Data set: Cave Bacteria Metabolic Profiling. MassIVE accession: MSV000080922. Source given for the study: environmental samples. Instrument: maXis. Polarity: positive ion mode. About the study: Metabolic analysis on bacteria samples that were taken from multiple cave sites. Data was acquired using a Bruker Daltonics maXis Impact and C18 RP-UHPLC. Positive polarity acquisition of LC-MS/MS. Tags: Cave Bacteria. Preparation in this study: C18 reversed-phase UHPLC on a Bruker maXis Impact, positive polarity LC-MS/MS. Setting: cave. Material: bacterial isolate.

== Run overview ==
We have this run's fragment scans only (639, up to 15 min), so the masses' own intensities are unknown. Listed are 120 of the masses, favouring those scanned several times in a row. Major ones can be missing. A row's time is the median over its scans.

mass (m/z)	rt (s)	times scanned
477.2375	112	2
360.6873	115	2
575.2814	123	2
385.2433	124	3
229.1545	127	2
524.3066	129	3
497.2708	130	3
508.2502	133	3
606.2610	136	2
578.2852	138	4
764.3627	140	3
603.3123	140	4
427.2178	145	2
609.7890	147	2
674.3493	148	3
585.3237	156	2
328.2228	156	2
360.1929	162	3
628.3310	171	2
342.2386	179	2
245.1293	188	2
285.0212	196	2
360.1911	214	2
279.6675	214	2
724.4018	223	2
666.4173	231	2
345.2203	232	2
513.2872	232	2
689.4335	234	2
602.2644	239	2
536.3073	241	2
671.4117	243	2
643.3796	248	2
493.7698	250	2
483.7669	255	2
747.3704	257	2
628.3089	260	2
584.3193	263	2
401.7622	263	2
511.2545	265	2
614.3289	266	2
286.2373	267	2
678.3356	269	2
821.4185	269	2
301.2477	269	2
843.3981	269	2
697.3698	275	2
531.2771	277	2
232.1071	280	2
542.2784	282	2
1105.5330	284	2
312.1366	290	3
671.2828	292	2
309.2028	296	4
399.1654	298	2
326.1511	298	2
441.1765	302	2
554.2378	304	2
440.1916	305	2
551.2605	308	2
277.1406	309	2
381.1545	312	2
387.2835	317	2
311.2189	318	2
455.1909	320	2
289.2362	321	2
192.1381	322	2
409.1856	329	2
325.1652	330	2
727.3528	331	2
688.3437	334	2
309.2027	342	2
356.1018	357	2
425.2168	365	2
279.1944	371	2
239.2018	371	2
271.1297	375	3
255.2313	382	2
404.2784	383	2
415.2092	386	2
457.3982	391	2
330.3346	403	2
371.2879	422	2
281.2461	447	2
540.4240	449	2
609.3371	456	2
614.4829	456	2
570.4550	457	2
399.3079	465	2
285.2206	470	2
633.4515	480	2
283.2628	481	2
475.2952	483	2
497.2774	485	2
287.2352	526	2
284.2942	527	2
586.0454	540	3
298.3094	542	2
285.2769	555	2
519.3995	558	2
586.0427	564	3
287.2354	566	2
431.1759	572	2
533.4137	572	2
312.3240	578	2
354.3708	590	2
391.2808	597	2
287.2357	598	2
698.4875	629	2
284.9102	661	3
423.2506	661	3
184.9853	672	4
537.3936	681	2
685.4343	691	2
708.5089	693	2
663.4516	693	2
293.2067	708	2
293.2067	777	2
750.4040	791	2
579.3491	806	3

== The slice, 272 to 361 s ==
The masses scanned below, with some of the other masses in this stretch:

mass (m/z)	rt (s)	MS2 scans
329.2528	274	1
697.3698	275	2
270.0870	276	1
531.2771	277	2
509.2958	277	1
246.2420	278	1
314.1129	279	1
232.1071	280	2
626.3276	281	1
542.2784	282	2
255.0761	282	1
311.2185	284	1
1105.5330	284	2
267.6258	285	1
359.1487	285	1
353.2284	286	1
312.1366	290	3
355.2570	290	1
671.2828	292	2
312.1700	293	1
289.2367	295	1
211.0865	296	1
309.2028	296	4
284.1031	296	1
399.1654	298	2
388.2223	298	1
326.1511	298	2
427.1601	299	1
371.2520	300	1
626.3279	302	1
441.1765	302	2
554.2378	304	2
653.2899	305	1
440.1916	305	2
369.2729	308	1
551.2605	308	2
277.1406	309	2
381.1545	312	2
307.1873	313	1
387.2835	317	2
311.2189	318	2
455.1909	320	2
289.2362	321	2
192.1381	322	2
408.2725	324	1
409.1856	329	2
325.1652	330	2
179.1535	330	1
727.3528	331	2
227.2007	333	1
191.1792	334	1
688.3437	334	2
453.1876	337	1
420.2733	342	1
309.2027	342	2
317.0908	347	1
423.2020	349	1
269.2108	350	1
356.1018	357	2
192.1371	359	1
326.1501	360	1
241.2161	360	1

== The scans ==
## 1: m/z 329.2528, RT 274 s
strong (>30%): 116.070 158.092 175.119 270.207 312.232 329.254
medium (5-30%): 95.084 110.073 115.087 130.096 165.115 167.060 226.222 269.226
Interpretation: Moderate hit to C10:0 N-Acyl Arginine, CCCCCCCCCC(=O)NC(CCCN=C(N)N)C(=O)O; C16H32N4O3 as [M+H]+. The formula is firmer than the structure.
Peak assignments:
- 329.254 C16H33N4O3+ (precursor)
- 312.232 C16H30N3O3+ (NH3 lost)
- 270.207 C15H28NO3+ (CH5N3 lost)
- 175.119 C6H15N4O2+
- 158.092 C6H12N3O2+
- 130.096 C5H12N3O+
- 116.070 C5H10NO2+
- 115.087 C5H11N2O+
- 95.084 C7H11+

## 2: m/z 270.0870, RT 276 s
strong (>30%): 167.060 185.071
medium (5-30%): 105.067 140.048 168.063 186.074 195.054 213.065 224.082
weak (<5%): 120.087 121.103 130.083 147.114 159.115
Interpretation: Likely formula C14H11N3O3 ([M+H]+, ion C14H12N3O3+). Estimated probability 0.96. Likely class: Carboxylic acids and derivatives.
Peak assignments:
- 224.082 C13H10N3O+ (CH2O2 lost)
- 213.065 C12H9N2O2+ (C2H3NO lost)
- 195.054 C12H7N2O+ (C2H5NO2 lost)
- 185.071 C11H9N2O+ (C3H3NO2 lost)
- 167.060 C11H7N2+
- 140.048 C10H6N+
Candidates for C14H11N3O3 [M+H]+, with the chance of each:
- O=C(O)CNC(=O)c1cc2c(cn1)[nH]c1ccccc12 (in silico), p=0.09
- O=C(O)CNC(=O)c1nccc2c1[nH]c1ccccc12 (in silico), p=0.08
- something else, p=0.83

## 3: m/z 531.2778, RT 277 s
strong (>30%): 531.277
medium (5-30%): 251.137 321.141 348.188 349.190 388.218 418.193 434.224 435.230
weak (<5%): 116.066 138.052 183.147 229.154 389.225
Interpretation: Likely formula C25H40N4O7 ([M+Na]+, ion C25H40N4NaO7+). A better scan would help confirm this. Estimated probability 0.88.

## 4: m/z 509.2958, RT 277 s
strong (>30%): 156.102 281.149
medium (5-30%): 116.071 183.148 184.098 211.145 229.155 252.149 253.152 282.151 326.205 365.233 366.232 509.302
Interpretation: Comes out with scan 3, and together they fit one molecule, C25H40N4O7, as [M+Na]+ there and [M+H]+ here. The ion is then C25H41N4O7+.
Peak assignments:
- 509.302 C25H41N4O7+ (precursor)
- 326.205 C16H28N3O4+
- 252.149 C16H18N3+
- 229.155 C11H21N2O3+
- 211.145 C11H19N2O2+
- 184.098 C9H14NO3+
- 183.148 C10H19N2O+
- 156.102 C8H14NO2+
- 116.071 C5H10NO2+

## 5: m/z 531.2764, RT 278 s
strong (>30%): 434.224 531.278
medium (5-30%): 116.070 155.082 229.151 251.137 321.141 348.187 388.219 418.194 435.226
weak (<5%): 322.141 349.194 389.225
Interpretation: Likely formula C25H40N4O7 ([M+Na]+, ion C25H40N4NaO7+). A better scan would help confirm this. Estimated probability 0.90.
Peak assignments:
- 531.278 C25H40N4NaO7+ (precursor)
- 434.224 C20H33N3NaO6+ (C5H7NO lost)
- 348.187 C16H27N3NaO4+
- 229.151 C9H22N2NaO3+
- 116.070 C5H10NO2+

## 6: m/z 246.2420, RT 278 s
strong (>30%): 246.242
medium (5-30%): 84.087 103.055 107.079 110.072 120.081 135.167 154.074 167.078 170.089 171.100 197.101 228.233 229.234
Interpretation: Best ion formula, uncertain: C14H32NO2+. A better scan would help confirm this.

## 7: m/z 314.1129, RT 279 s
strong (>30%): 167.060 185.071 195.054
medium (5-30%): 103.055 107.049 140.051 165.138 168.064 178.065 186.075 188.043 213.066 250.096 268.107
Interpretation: Tentatively CC(O)C(NC(=O)c1cc2c(cn1)[nH]c1ccccc12)C(=O)O (C16H15N3O4, [M+H]+). Estimated probability 0.59.
Peak assignments:
- 268.107 C15H14N3O2+ (CH2O2 lost)
- 250.096 C15H12N3O+ (CH2O2 + H2O lost)
- 213.066 C12H9N2O2+
- 195.054 C12H7N2O+
- 185.071 C11H9N2O+
- 178.065 C13H8N+
- 167.060 C11H7N2+
- 140.051 C10H6N+
- 107.049 C7H7O+
- 103.055 C8H7+
Candidates for C16H15N3O4 [M+H]+, with the chance of each:
- CC(O)C(NC(=O)c1cc2c(cn1)[nH]c1ccccc12)C(=O)O, p=0.59
- CC(O)C(NC(=O)c1nccc2c1[nH]c1ccccc12)C(=O)O (in silico), p=0.04
- something else, p=0.37

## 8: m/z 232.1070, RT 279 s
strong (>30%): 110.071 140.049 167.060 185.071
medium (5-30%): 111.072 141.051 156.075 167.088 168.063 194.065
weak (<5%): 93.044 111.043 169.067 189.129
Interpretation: Candidate ion formulas, none certain: C12H14N3O2+, score 0.65. The first would be C12H13N3O2 as [M+H]+. Assuming C12H14N3O2+: assigned ions: 185.071 C11H9N2O+, 167.060 C11H7N2+, 140.049 C10H6N+, 110.071 C5H8N3+, 93.044 C5H5N2+.

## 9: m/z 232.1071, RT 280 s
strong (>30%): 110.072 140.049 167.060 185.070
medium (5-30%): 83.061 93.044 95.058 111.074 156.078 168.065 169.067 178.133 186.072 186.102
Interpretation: Candidate ion formulas, none certain: C12H14N3O2+, score 0.82. The first would be C12H13N3O2 as [M+H]+. Assuming C12H14N3O2+: assigned product ions: 186.102 C11H12N3+, 185.070 C11H9N2O+, 167.060 C11H7N2+, 156.078 C6H10N3O2+, 140.049 C10H6N+, 110.072 C5H8N3+, 93.044 C5H5N2+, 83.061 C4H7N2+.

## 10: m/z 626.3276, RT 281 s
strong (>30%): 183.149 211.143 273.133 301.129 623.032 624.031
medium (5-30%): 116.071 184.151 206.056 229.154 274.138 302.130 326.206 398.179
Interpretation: Likely formula C31H43N7O7 ([M+H]+, ion C31H44N7O7+). Estimated probability 0.83.
Peak assignments:
- 229.154 C11H21N2O3+
- 211.143 C11H19N2O2+
- 206.056 C9H8N3O3+
- 183.149 C10H19N2O+
- 116.071 C5H10NO2+

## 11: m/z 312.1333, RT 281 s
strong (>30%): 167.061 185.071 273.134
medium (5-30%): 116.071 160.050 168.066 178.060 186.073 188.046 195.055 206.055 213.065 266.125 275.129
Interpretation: Tentatively CC(C)C(NC(=O)c1cc2c(cn1)[nH]c1ccccc12)C(=O)O (C17H17N3O3, [M+H]+). Estimated probability 0.70.
Peak assignments:
- 213.065 C12H9N2O2+ (C5H9NO lost)
- 206.055 C9H8N3O3+
- 195.055 C12H7N2O+
- 188.046 C9H6N3O2+
- 185.071 C11H9N2O+
- 178.060 C8H8N3O2+
- 167.061 C11H7N2+
- 160.050 C8H6N3O+
- 116.071 C5H10NO2+
Candidates for C17H17N3O3 [M+H]+, with the chance of each:
- CC(C)C(NC(=O)c1cc2c(cn1)[nH]c1ccccc12)C(=O)O, p=0.70
- something else, p=0.30

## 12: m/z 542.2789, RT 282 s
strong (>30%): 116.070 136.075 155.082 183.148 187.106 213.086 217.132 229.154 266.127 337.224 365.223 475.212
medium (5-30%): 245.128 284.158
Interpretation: Candidate ion formulas, none certain: C31H41KN3O3+, score 0.63. The first would be C31H41N3O3 as [M+K]+. Assuming C31H41KN3O3+: assigned ions: 475.212 C30H32KN2O+, 229.154 C11H21N2O3+, 217.132 C13H17N2O+, 187.106 C8H15N2O3+, 183.148 C10H19N2O+, 136.075 C8H10NO+, 116.070 C5H10NO2+.

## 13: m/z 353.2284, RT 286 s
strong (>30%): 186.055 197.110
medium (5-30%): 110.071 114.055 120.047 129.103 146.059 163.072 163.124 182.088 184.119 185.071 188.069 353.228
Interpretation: No annotation.

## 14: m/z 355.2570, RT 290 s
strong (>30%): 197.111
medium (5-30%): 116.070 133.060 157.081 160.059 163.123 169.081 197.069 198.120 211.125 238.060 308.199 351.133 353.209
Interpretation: Fragments with one fitting formula: 116.070 C5H10NO2+.

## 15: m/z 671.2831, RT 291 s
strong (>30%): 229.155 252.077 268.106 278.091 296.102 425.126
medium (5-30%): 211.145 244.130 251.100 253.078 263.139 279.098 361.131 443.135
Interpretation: Candidate ion formulas, none certain: C34H43N2O12+, score 0.08.

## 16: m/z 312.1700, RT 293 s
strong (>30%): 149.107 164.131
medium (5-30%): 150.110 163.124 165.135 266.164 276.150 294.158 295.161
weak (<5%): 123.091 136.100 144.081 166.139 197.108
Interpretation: Composition C18H22N3O2+; not identified further. Estimated probability 0.96. Likely class: Indoles and derivatives.
Peak assignments:
- 294.158 C18H20N3O+ (H2O lost)
- 276.150 C18H18N3+ (2 H2O lost)
- 266.164 C17H20N3+ (CH2O2 lost)
- 163.124 C10H15N2+
- 149.107 C9H13N2+
- 144.081 C10H10N+
- 123.091 C7H11N2+

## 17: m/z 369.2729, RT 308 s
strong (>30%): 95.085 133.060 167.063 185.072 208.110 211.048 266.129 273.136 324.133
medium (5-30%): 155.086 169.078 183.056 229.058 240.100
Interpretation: Unknown.

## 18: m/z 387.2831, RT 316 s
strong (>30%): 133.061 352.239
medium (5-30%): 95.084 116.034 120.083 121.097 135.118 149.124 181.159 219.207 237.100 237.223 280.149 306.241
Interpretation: Best ion formula, uncertain: C20H39N2O5+. A better scan would help confirm this. Estimated probability 0.78.
Peak assignments:
- 306.241 C19H32NO2+
- 237.223 C16H29O+
- 219.207 C11H27N2O2+
- 181.159 C12H21O+
- 135.118 C10H15+
- 133.061 C4H9N2O3+
- 121.097 C4H13N2O2+
- 120.083 C8H10N+
- 116.034 C4H6NO3+
- 95.084 C7H11+

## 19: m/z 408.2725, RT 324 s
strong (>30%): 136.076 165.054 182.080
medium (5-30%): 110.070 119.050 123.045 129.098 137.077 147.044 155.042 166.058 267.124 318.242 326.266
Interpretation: Likely formula C23H37NO5 ([M+H]+, ion C23H38NO5+). Estimated probability 0.82. Likely class: Carboxylic acids and derivatives.
Peak assignments:
- 326.266 C19H36NO3+ (C4H2O2 lost)
- 318.242 C20H32NO2+ (C3H6O3 lost)
- 267.124 C14H19O5+
- 182.080 C9H12NO3+
- 165.054 C9H9O3+
- 147.044 C9H7O2+
- 136.076 C8H10NO+
- 123.045 C7H7O2+
- 119.050 C8H7O+

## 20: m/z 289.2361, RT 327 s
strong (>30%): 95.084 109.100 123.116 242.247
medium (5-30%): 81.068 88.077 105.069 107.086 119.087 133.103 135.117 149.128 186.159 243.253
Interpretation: Fragments with one fitting formula: 88.077 C4H10NO+.

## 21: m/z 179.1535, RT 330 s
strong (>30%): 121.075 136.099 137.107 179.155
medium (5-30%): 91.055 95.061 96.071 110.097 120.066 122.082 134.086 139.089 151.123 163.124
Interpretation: Likely formula C11H18N2 ([M+H]+, ion C11H19N2+). Estimated probability 0.92.
Peak assignments:
- 179.155 C11H19N2+ (precursor)
- 163.124 C10H15N2+ (CH4 lost)
- 151.123 C9H15N2+ (C2H4 lost)
- 137.107 C8H13N2+ (C3H6 lost)
- 121.075 C7H9N2+ (C4H10 lost)
- 110.097 C7H12N+ (C4H7N lost)
- 95.061 C5H7N2+ (C6H12 lost)
- 91.055 C7H7+ (C4H12N2 lost)
Candidates for C11H18N2 [M+H]+, with the chance of each:
- triethylmethylpyrazine, CCc1nc(CC)c(CC)nc1C, p=0.04
- CCC(C)c1cnc(C(C)C)cn1, p=0.04
- 4-N-ethyl-4-N-propylbenzene-1,4-diamine, CCCN(CC)c1ccc(N)cc1, p=0.03
- something else, p=0.89

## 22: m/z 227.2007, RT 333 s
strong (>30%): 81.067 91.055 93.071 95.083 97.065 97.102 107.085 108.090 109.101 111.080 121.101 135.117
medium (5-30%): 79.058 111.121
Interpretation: Composition C14H27O2+; not identified further. Estimated probability 0.99.
Peak assignments:
- 121.101 C9H13+
- 111.080 C7H11O+
- 109.101 C8H13+
- 107.085 C8H11+
- 97.102 C7H13+
- 97.065 C6H9O+
- 93.071 C7H9+
- 91.055 C7H7+

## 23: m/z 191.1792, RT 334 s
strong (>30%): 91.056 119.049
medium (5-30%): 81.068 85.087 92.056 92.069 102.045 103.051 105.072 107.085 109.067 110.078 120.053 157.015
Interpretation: Unknown.

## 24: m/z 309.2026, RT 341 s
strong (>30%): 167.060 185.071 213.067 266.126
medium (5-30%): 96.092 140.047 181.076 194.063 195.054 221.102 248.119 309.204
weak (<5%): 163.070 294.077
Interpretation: Best ion formula, uncertain: C16H30NaO4+. This ion alone may not settle the call. Much of the strong signal is not assigned to this ion.

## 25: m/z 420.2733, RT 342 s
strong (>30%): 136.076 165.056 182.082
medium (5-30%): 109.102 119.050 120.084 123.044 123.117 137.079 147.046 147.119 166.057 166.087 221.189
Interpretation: Likely formula C24H37NO5 ([M+H]+, ion C24H38NO5+). Estimated probability 0.90. Likely class: Carboxylic acids and derivatives.
Peak assignments:
- 221.189 C15H25O+
- 182.082 C9H12NO3+
- 166.087 C9H12NO2+
- 165.056 C9H9O3+
- 147.046 C9H7O2+
- 136.076 C8H10NO+
- 123.117 C9H15+
- 123.044 C7H7O2+
- 119.050 C8H7O+
- 109.102 C8H13+
Candidates for C24H37NO5 [M+H]+, with the chance of each:
- CCCCCCCCCCCCC(=O)CC(=O)NC(Cc1ccc(O)cc1)C(=O)O, p=0.44
- 2-(dodecanoylamino)-3-(4-propanoyloxyphenyl)propanoic acid, CCCCCCCCCCCC(=O)NC(Cc1ccc(OC(=O)CC)cc1)C(=O)O, p=0.05
- something else, p=0.51

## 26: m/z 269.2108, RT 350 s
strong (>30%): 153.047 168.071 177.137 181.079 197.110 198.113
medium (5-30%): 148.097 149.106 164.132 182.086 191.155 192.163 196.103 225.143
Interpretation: Not annotated.

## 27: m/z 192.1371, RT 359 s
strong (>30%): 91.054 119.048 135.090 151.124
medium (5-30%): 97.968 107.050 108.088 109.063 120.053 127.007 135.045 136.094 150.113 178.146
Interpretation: Best ion formula, uncertain: C12H18NO+. Much of the strong signal is not assigned to this ion.

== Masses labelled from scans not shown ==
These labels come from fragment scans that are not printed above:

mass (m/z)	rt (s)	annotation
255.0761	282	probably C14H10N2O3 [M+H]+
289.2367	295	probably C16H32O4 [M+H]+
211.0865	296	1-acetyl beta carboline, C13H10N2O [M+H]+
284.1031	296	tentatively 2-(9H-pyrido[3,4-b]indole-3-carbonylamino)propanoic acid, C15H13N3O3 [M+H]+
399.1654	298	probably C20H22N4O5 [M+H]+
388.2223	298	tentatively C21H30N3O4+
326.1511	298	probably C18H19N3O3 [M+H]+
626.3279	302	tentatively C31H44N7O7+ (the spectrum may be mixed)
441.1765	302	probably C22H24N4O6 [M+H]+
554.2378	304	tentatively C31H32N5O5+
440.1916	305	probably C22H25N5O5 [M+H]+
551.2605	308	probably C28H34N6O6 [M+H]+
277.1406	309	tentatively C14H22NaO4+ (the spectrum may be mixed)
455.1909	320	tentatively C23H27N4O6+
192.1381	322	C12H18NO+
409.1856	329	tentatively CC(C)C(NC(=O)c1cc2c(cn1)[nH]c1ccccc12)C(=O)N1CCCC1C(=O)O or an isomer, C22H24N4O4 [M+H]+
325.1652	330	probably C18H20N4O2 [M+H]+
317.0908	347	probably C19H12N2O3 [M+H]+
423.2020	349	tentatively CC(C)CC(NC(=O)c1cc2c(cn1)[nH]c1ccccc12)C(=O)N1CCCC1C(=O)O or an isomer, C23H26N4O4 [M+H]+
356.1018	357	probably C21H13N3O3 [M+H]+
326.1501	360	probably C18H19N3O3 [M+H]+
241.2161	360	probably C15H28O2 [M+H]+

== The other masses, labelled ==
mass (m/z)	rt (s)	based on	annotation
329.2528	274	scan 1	tentatively C10:0 N-Acyl Arginine or an isomer, C16H32N4O3 [M+H]+
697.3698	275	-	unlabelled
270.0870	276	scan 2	probably C14H11N3O3 [M+H]+
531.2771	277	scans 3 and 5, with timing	probably [M+Na]+ of the molecule that gives 509.2958 (C25H40N4O7)
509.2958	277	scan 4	probably C25H40N4O7 [M+H]+
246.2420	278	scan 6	tentatively C14H32NO2+
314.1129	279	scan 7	tentatively CC(O)C(NC(=O)c1cc2c(cn1)[nH]c1ccccc12)C(=O)O, C16H15N3O4 [M+H]+
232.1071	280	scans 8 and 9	unlabelled
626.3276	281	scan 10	probably C31H43N7O7 [M+H]+
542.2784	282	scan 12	unlabelled
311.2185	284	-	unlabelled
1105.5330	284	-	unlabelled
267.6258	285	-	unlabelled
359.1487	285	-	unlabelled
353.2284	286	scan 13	unlabelled
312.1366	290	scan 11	tentatively CC(C)C(NC(=O)c1cc2c(cn1)[nH]c1ccccc12)C(=O)O, C17H17N3O3 [M+H]+
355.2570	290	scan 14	unlabelled
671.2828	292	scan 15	unlabelled
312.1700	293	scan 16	C18H22N3O2+
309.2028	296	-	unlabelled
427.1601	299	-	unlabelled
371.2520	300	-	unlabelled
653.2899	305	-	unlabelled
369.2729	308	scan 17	unlabelled
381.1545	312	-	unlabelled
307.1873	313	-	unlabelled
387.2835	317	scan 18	tentatively C20H39N2O5+
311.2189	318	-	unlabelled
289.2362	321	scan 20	unlabelled
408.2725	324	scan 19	probably C23H37NO5 [M+H]+
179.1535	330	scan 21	probably C11H18N2 [M+H]+
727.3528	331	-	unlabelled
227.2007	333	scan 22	C14H27O2+
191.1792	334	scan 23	unlabelled
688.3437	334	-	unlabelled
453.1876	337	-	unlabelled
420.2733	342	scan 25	probably C24H37NO5 [M+H]+
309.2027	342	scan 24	tentatively C16H30NaO4+ (the spectrum may be mixed)
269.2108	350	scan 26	unlabelled
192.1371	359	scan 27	tentatively C12H18NO+ (the spectrum may be mixed)

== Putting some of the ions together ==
- At 277 s, 2 masses probably come from one molecule, C25H40N4O7: 509.2958 [M+H]+ and 531.2771 [M+Na]+.